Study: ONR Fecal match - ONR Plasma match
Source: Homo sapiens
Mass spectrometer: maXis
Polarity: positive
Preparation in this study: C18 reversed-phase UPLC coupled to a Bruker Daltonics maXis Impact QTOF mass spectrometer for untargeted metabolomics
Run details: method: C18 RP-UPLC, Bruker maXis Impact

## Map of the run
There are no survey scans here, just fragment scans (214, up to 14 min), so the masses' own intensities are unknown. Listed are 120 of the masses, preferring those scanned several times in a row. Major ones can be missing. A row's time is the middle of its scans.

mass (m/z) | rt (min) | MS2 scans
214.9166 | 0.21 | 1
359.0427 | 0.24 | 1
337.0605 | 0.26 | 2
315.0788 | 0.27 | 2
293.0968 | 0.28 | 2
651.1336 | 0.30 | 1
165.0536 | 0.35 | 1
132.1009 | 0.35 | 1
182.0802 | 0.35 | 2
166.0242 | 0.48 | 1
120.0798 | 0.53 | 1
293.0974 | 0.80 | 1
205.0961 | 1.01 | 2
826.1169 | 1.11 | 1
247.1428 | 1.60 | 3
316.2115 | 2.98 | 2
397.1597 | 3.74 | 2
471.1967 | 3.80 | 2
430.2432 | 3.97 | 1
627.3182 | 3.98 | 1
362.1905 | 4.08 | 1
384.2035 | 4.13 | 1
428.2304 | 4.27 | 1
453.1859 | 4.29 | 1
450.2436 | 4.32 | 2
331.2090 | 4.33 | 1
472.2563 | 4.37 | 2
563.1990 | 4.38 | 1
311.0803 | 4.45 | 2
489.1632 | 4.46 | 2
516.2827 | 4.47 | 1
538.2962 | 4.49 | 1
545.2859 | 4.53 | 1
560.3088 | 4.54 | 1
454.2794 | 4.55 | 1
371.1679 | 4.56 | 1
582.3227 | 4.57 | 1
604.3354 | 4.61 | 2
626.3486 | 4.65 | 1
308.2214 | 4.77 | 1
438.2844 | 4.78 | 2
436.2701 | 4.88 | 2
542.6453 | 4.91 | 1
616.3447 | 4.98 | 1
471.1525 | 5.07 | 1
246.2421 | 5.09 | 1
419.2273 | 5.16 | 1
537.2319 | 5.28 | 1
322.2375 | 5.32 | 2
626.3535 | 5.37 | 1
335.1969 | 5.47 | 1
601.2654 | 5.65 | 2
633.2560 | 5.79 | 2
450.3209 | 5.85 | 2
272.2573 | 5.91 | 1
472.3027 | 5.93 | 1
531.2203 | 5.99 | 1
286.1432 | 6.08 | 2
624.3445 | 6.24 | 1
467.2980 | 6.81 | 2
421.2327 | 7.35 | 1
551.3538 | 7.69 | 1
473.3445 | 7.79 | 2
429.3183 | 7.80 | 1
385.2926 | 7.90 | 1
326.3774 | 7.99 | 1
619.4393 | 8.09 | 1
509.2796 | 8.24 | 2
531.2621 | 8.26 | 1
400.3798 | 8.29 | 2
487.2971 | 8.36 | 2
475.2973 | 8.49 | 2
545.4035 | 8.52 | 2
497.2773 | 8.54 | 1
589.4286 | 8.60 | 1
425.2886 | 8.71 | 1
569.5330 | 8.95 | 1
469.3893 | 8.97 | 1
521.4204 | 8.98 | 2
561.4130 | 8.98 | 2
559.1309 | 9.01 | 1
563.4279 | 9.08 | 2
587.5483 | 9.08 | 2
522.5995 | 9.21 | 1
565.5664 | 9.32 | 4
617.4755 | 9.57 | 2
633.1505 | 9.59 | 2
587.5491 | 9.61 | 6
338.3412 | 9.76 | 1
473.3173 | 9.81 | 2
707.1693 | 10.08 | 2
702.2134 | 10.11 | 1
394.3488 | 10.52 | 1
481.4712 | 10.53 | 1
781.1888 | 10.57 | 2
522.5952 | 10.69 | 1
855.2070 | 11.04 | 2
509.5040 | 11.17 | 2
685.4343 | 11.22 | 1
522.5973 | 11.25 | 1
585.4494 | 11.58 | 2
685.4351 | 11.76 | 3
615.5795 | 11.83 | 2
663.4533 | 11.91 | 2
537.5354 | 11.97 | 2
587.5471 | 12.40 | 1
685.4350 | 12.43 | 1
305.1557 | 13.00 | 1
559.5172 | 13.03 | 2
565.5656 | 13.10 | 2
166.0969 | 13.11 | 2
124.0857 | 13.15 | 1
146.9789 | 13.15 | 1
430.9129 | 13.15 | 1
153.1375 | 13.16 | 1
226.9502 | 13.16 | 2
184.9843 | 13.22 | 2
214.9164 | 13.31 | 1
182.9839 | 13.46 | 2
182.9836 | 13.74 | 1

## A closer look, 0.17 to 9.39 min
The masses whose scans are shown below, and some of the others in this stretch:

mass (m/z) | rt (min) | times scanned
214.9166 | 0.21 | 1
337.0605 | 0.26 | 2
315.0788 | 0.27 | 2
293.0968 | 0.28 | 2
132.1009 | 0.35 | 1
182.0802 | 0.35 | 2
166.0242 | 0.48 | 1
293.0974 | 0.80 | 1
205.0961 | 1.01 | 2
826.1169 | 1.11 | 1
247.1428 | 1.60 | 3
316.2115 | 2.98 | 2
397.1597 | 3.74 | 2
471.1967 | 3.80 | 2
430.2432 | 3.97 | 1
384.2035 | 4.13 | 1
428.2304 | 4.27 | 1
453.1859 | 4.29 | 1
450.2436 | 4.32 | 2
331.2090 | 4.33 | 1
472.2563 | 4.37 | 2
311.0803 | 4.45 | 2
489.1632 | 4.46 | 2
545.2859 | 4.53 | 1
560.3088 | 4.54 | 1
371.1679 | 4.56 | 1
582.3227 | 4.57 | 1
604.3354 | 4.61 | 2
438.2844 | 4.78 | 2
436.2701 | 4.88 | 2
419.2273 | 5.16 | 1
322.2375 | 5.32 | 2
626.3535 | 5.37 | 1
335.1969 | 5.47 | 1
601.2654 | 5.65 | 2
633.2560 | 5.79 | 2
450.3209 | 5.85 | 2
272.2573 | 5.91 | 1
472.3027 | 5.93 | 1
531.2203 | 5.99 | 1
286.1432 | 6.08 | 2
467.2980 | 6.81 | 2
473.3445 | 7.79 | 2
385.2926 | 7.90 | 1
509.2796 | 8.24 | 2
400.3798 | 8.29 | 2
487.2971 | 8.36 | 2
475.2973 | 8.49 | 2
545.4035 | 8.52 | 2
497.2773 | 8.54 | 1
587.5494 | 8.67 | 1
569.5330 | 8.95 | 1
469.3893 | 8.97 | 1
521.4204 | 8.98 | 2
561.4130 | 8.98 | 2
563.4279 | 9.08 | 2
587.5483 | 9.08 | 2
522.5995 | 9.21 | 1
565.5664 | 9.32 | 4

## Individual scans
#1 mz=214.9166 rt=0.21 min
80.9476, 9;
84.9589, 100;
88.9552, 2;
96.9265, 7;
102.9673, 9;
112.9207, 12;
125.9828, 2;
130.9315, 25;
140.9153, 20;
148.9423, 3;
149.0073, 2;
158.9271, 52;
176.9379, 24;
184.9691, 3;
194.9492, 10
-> Reads as inorganic or metal-containing ion.

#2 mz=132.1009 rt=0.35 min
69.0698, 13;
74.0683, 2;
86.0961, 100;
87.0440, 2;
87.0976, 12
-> C6H14NO2+; most likely C6H13NO2 as [M+H]+. No structure assigned. Class: Carboxylic acids and derivatives.
Possible structures for C6H13NO2 [M+H]+ (probability):
  Isoleucine, CCC(C)C(N)C(=O)O: 0.18
  Leucine, CC(C)CC(N)C(=O)O: 0.08
  Norleucine, CCCCC(N)C(=O)O: 0.05
  something else: 0.69
Fragment ions:
  69.0698: C5H9+ (CH5NO2 lost)
  86.0961: C5H12N+ (CH2O2 lost)

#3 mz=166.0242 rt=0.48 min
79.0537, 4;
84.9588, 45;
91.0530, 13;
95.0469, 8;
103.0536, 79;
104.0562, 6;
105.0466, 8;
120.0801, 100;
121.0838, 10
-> No annotation.

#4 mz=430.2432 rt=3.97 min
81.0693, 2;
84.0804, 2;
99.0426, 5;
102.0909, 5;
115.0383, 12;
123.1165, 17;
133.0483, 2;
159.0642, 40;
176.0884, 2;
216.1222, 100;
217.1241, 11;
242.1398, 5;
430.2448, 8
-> Likely COC(=O)CCC(=O)OCCN1C(C)(C)CC(OC(=O)CCC(=O)OC)CC1(C)C (C21H35NO8, [M+H]+). Class: Carboxylic acids and derivatives.
Possible structures for C21H35NO8 [M+H]+ (probability):
  COC(=O)CCC(=O)OCCN1C(C)(C)CC(OC(=O)CCC(=O)OC)CC1(C)C: 0.78
  something else: 0.22
Fragment ions:
  99.0426: C5H7O2+
  102.0909: C5H12NO+
  115.0383: C5H7O3+ from *C(=O)CCC(=O)OC
  123.1165: C9H15+
  159.0642: C7H11O4+ from *CCOC(=O)CCC(=O)OC
  216.1222: C10H18NO4+
  430.2448: C21H36NO8+ (precursor)

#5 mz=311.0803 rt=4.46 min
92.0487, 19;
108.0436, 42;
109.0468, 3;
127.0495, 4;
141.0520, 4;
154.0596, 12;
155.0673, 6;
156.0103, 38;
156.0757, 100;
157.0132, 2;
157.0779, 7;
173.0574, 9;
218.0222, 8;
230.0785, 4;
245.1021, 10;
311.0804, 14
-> Likely Sulfadimethoxine, COc1cc(NS(=O)(=O)c2ccc(N)cc2)nc(OC)n1 (C12H14N4O4S, [M+H]+). Class: Benzene and substituted derivatives.
Possible structures for C12H14N4O4S [M+H]+ (probability):
  Sulfadimethoxine, COc1cc(NS(=O)(=O)c2ccc(N)cc2)nc(OC)n1: 0.79
  sulphamoprine, COc1cc(OC)nc(NS(=O)(=O)c2ccc(N)cc2)n1: 0.09
  Sulfadoxine, COc1ncnc(NS(=O)(=O)c2ccc(N)cc2)c1OC: 0.05
  something else: 0.07
Fragment ions:
  92.0487: C6H6N+ from *c1ccc(N)cc1
  108.0436: C6H6NO+
  154.0596: C6H8N3O2+ from *Nc1cc(OC)nc(OC)n1
  156.0103: C6H6NO2S+ from *S(=O)(=O)c1ccc(N)cc1
  156.0757: C6H10N3O2+ from *Nc1cc(OC)nc(OC)n1
  218.0222: C6H8N3O4S+ from *S(=O)(=O)Nc1cc(OC)nc(OC)n1
  245.1021: C12H13N4O2+ (H2O2S lost)
  311.0804: C12H15N4O4S+ (precursor)

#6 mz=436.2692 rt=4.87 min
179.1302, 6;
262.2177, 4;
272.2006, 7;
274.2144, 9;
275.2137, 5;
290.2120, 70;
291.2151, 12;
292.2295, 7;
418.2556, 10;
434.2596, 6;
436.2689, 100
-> Neutral losses: H2O to 418.2556, C6H10O4 to 290.2120, C6H10O5 to 274.2144.

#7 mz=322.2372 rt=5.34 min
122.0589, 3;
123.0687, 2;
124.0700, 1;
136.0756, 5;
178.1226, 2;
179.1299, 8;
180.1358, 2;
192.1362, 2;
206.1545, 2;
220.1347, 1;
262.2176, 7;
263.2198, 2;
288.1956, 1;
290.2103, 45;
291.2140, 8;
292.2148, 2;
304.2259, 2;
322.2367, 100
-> [M+H]+ of C19H31NO3; a weak lead is methyl 12-(5-hydroxy-6-methyl-2-pyridinyl)dodecanoate, COC(=O)CCCCCCCCCCCc1ccc(O)c(C)n1 or something close to it.
Possible structures for C19H31NO3 [M+H]+ (probability):
  methyl 12-(5-hydroxy-6-methyl-2-pyridinyl)dodecanoate, COC(=O)CCCCCCCCCCCc1ccc(O)c(C)n1: 0.27
  something else: 0.73
Fragment ions:
  122.0589: C7H8NO+
  136.0756: C8H10NO+ (C11H22O2 lost)
  178.1226: C11H16NO+ (C8H16O2 lost)
  179.1299: C11H17NO+•
  192.1362: C12H18NO+ (C7H14O2 lost)
  290.2103: C18H28NO2+ (CH4O lost)
  304.2259: C19H30NO2+ (H2O lost)
  322.2367: C19H32NO3+ (precursor)

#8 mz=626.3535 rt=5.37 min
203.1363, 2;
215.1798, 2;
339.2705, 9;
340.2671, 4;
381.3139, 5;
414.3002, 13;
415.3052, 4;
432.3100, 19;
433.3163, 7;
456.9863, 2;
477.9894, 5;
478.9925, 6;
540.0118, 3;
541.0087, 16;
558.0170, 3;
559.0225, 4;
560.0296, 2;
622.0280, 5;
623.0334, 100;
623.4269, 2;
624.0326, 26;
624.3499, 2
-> C32H52NO11+; most likely C32H51NO11 as [M+H]+. No structure assigned. Some main peaks are unassigned, so the spectrum may be mixed.

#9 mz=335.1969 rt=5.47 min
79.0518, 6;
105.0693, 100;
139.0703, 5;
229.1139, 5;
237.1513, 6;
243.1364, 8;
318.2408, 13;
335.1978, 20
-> Fragments with one fitting formula: 105.0693 C8H9+. Tentative formulas, best first: C18H27N2O4+, score 0.13.

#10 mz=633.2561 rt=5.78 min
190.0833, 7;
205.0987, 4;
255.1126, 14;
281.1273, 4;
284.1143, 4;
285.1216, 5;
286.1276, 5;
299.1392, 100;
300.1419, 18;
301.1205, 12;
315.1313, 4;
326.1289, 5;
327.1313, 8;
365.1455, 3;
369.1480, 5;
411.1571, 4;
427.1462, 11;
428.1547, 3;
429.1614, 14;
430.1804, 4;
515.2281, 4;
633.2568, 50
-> Tentative composition C33H37N4O9+.
Fragment ions:
  255.1126: C15H15N2O2+
  281.1273: C17H17N2O2+
  284.1143: C19H14N3+
  285.1216: C16H17N2O3+
  286.1276: C13H20NO6+
  315.1313: C17H19N2O4+
  327.1313: C18H19N2O4+
  369.1480: C25H21O3+
  427.1462: C22H23N2O7+
  515.2281: C29H31N4O5+ (C4H6O4 lost)
  633.2568: C33H37N4O9+ (precursor)

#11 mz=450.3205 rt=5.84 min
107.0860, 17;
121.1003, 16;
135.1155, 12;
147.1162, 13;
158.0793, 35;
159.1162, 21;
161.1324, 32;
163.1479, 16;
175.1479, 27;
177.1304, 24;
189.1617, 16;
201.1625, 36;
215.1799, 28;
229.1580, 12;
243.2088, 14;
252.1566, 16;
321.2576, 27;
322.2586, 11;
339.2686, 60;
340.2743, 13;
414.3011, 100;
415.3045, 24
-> Ion formula C26H44NO5+; adduct and structure open. Class: Steroids and steroid derivatives.
Fragment ions:
  121.1003: C9H13+
  135.1155: C10H15+
  147.1162: C11H15+
  158.0793: C7H12NO3+
  159.1162: C12H15+
  161.1324: C12H17+
  163.1479: C12H19+
  175.1479: C13H19+
  189.1617: C14H21+
  201.1625: C15H21+
  229.1580: C16H21O+
  243.2088: C18H27+
  252.1566: C14H22NO3+ (C12H22O2 lost)
  321.2576: C24H33+

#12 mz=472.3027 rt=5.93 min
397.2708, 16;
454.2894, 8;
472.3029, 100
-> Tentatively glycodeoxycholic acid, CC(CCC(=O)NCC(=O)O)C1CCC2C3CCC4CC(O)CCC4(C)C3CC(O)C12C (C26H43NO5, [M+Na]+). Class: Steroids and steroid derivatives.
Possible structures for C26H43NO5 [M+Na]+ (probability):
  glycodeoxycholic acid, CC(CCC(=O)NCC(=O)O)C1CCC2C3CCC4CC(O)CCC4(C)C3CC(O)C12C: 0.53
  CC(CCC(=O)NCC(=O)O)C1CCC2C3C(O)CC4CCCCC4(C)C3CC(O)C12C (in silico): 0.06
  Glycohyodeoxycholic acid, CC(CCC(=O)NCC(=O)O)C1CCC2C3CC(O)C4CC(O)CCC4(C)C3CCC12C: 0.04
  something else: 0.37
Fragment ions:
  454.2894: C26H41NNaO4+ (H2O lost)
  472.3029: C26H43NNaO5+ (precursor)

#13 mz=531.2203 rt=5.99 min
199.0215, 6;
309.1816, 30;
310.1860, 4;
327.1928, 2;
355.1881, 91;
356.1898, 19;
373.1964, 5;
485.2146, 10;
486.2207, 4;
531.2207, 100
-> C26H36NaO10+; most likely C26H36O10 as [M+Na]+. No structure assigned.
Fragment ions:
  199.0215: C8H7O6+
  485.2146: C25H34NaO8+ (CH2O2 lost)
  531.2207: C26H36NaO10+ (precursor)

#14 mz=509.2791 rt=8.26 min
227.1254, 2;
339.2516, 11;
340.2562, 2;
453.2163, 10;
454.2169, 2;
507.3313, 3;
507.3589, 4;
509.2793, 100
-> Tentative composition C29H43NaO4P+. Another ion of the same compound would help confirm this.

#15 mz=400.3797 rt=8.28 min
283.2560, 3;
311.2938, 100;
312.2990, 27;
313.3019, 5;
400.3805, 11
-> Tentative composition C24H50NO3+.
Possible structures for C24H50NO3 [M]+ (probability):
  2-hydroxyethyl-dimethyl-(2-octadecanoyloxyethyl)azanium, CCCCCCCCCCCCCCCCCC(=O)OCC[N+](C)(C)CCO: 0.45
  something else: 0.55
Fragment ions:
  311.2938: C20H39O2+ (C4H11NO lost)

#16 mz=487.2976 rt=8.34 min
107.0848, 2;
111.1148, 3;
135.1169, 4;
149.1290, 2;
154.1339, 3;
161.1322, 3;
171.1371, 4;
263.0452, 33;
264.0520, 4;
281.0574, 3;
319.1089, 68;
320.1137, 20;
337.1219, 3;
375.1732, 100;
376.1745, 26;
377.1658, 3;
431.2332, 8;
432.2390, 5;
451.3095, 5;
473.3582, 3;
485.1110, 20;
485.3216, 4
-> Tentative composition C29H44O4P+.

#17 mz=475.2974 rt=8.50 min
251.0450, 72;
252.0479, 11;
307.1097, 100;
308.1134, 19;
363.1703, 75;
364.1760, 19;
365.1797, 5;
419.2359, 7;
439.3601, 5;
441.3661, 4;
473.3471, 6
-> C28H44O4P+; most likely C28H43O4P as [M+H]+. No structure assigned.

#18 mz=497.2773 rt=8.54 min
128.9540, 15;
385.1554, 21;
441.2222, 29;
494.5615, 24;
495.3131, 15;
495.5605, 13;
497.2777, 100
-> Appears at about the same time as scan 17, and the two masses fit one molecule, C28H43O4P, as [M+H]+ there and [M+Na]+ here. The ion is then C28H43NaO4P+.

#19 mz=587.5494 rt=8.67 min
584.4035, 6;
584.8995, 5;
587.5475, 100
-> Tentative composition C36H72N2NaO2+. Another ion of the same compound would help confirm this.

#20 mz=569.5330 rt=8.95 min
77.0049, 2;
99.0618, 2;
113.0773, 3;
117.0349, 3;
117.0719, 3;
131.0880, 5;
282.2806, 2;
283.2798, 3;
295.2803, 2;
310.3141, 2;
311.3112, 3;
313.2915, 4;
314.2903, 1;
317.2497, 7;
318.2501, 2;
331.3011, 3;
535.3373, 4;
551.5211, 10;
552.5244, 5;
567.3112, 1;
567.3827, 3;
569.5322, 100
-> Neutral losses: H2O to 551.5211.

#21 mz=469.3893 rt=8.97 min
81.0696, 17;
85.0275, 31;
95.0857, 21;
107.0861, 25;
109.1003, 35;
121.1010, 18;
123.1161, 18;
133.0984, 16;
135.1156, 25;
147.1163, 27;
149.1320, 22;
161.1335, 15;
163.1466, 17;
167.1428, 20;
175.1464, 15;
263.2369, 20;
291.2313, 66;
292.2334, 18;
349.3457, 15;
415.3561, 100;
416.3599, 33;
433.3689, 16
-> Tentative composition C28H53O5+. This scan alone may not settle the call.
Fragment ions:
  81.0696: C6H9+
  85.0275: C4H5O2+
  95.0857: C7H11+
  109.1003: C8H13+
  121.1010: C9H13+
  123.1161: C9H15+
  135.1156: C10H15+
  147.1163: C11H15+
  149.1320: C11H17+
  163.1466: C12H19+
  167.1428: C11H19O+
  175.1464: C13H19+
  263.2369: C18H31O+
  349.3457: C24H45O+ (C4H8O4 lost)
  415.3561: C28H47O2+ (3 H2O lost)

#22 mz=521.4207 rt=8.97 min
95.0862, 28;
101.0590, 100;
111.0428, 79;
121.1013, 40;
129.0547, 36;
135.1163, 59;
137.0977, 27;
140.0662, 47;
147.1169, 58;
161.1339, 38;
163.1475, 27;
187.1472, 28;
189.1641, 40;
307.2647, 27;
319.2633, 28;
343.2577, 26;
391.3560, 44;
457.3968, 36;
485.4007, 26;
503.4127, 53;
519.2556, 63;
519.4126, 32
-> Tentative composition C32H57O5+.

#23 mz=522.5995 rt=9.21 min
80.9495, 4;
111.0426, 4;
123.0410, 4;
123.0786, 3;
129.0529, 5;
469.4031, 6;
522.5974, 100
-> Tentative composition C36H76N+. This scan alone may not settle the call.

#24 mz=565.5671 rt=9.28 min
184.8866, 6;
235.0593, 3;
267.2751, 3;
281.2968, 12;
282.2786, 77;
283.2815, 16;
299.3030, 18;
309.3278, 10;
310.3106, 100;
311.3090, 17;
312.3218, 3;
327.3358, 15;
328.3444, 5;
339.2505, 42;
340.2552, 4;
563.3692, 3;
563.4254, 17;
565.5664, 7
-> Tentative composition C36H73N2O2+. This scan alone may not settle the call.

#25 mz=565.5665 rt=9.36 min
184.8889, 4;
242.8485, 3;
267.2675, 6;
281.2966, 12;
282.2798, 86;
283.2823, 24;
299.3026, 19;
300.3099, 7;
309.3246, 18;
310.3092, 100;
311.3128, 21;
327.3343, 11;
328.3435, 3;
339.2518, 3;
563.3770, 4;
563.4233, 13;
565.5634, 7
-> Tentative composition C36H73N2O2+. This spectrum alone may not be enough to confirm it.

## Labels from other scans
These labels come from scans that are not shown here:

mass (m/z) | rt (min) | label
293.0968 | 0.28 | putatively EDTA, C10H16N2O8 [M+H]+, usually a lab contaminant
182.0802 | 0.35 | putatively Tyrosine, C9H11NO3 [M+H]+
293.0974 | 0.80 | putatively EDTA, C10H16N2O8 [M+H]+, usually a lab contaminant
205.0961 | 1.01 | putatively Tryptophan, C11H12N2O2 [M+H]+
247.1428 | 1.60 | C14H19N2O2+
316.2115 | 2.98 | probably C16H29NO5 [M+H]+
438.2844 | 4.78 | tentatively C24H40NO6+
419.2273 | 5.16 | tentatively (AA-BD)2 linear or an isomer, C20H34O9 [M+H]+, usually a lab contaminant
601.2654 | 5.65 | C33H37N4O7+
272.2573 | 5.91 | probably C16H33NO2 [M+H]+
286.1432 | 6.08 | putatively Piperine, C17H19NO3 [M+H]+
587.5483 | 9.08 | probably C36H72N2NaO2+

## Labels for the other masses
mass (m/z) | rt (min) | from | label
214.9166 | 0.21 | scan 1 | probably an inorganic or metal-containing ion
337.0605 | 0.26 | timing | probably [M+2Na-H]+ of the molecule that gives 293.0968 (putatively EDTA), usually a lab contaminant
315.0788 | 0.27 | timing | probably [M+Na]+ of the molecule that gives 293.0968 (putatively EDTA), usually a lab contaminant
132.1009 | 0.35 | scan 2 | probably C6H13NO2 [M+H]+
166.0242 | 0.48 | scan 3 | unknown
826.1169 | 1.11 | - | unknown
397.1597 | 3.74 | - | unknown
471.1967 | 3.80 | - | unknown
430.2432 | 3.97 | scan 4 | likely COC(=O)CCC(=O)OCCN1C(C)(C)CC(OC(=O)CCC(=O)OC)CC1(C)C, C21H35NO8 [M+H]+, usually a lab contaminant
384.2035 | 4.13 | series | likely a PEG-type polymer or detergent, one of a series 44.026 Da apart in neutral mass
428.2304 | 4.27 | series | likely a PEG-type polymer or detergent, one of a series 44.026 Da apart in neutral mass
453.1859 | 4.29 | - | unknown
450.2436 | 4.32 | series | likely a PEG-type polymer or detergent, one of a series 44.026 Da apart in neutral mass
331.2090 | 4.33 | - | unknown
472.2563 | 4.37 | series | likely a PEG-type polymer or detergent, one of a series 44.026 Da apart in neutral mass
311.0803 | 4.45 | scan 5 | likely Sulfadimethoxine, C12H14N4O4S [M+H]+, often an added standard
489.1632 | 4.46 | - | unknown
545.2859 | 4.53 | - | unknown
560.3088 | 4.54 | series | likely a PEG-type polymer or detergent, one of a series 44.026 Da apart in neutral mass
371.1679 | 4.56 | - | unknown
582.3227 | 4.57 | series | likely a PEG-type polymer or detergent, one of a series 44.026 Da apart in neutral mass
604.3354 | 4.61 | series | likely a PEG-type polymer or detergent, one of a series 44.026 Da apart in neutral mass
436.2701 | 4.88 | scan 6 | unknown
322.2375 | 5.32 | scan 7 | tentatively methyl 12-(5-hydroxy-6-methyl-2-pyridinyl)dodecanoate or an isomer, C19H31NO3 [M+H]+
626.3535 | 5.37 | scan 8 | probably C32H51NO11 [M+H]+ (the spectrum may be mixed)
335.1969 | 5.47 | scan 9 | unknown
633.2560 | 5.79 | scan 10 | tentatively C33H37N4O9+
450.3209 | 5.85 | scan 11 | C26H44NO5+
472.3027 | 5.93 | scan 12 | tentatively glycodeoxycholic acid, C26H43NO5 [M+Na]+
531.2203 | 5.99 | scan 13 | probably C26H36O10 [M+Na]+
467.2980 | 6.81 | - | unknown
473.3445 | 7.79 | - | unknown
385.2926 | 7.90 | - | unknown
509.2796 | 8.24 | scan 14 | tentatively C29H43NaO4P+
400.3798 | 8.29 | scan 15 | tentatively C24H50NO3+
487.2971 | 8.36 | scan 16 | tentatively C29H44O4P+
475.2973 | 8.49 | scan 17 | probably C28H43O4P [M+H]+
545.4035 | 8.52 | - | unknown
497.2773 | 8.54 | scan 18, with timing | probably [M+Na]+ of the molecule that gives 475.2973 (C28H43O4P)
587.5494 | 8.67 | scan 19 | tentatively C36H72N2NaO2+
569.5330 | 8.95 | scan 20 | unknown
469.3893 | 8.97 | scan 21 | tentatively C28H53O5+
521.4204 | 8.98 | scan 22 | tentatively C32H57O5+
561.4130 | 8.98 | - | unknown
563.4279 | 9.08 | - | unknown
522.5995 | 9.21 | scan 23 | tentatively C36H76N+
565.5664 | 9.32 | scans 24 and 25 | tentatively C36H73N2O2+

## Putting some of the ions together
- At 0.28 min, 3 masses probably come from one molecule, putatively EDTA (C10H16N2O8), usually a lab contaminant: 293.0968 [M+H]+, 315.0788 [M+Na]+ and 337.0605 [M+2Na-H]+.
- At 8.49 min, 2 masses probably come from one molecule, C28H43O4P: 475.2973 [M+H]+ and 497.2773 [M+Na]+.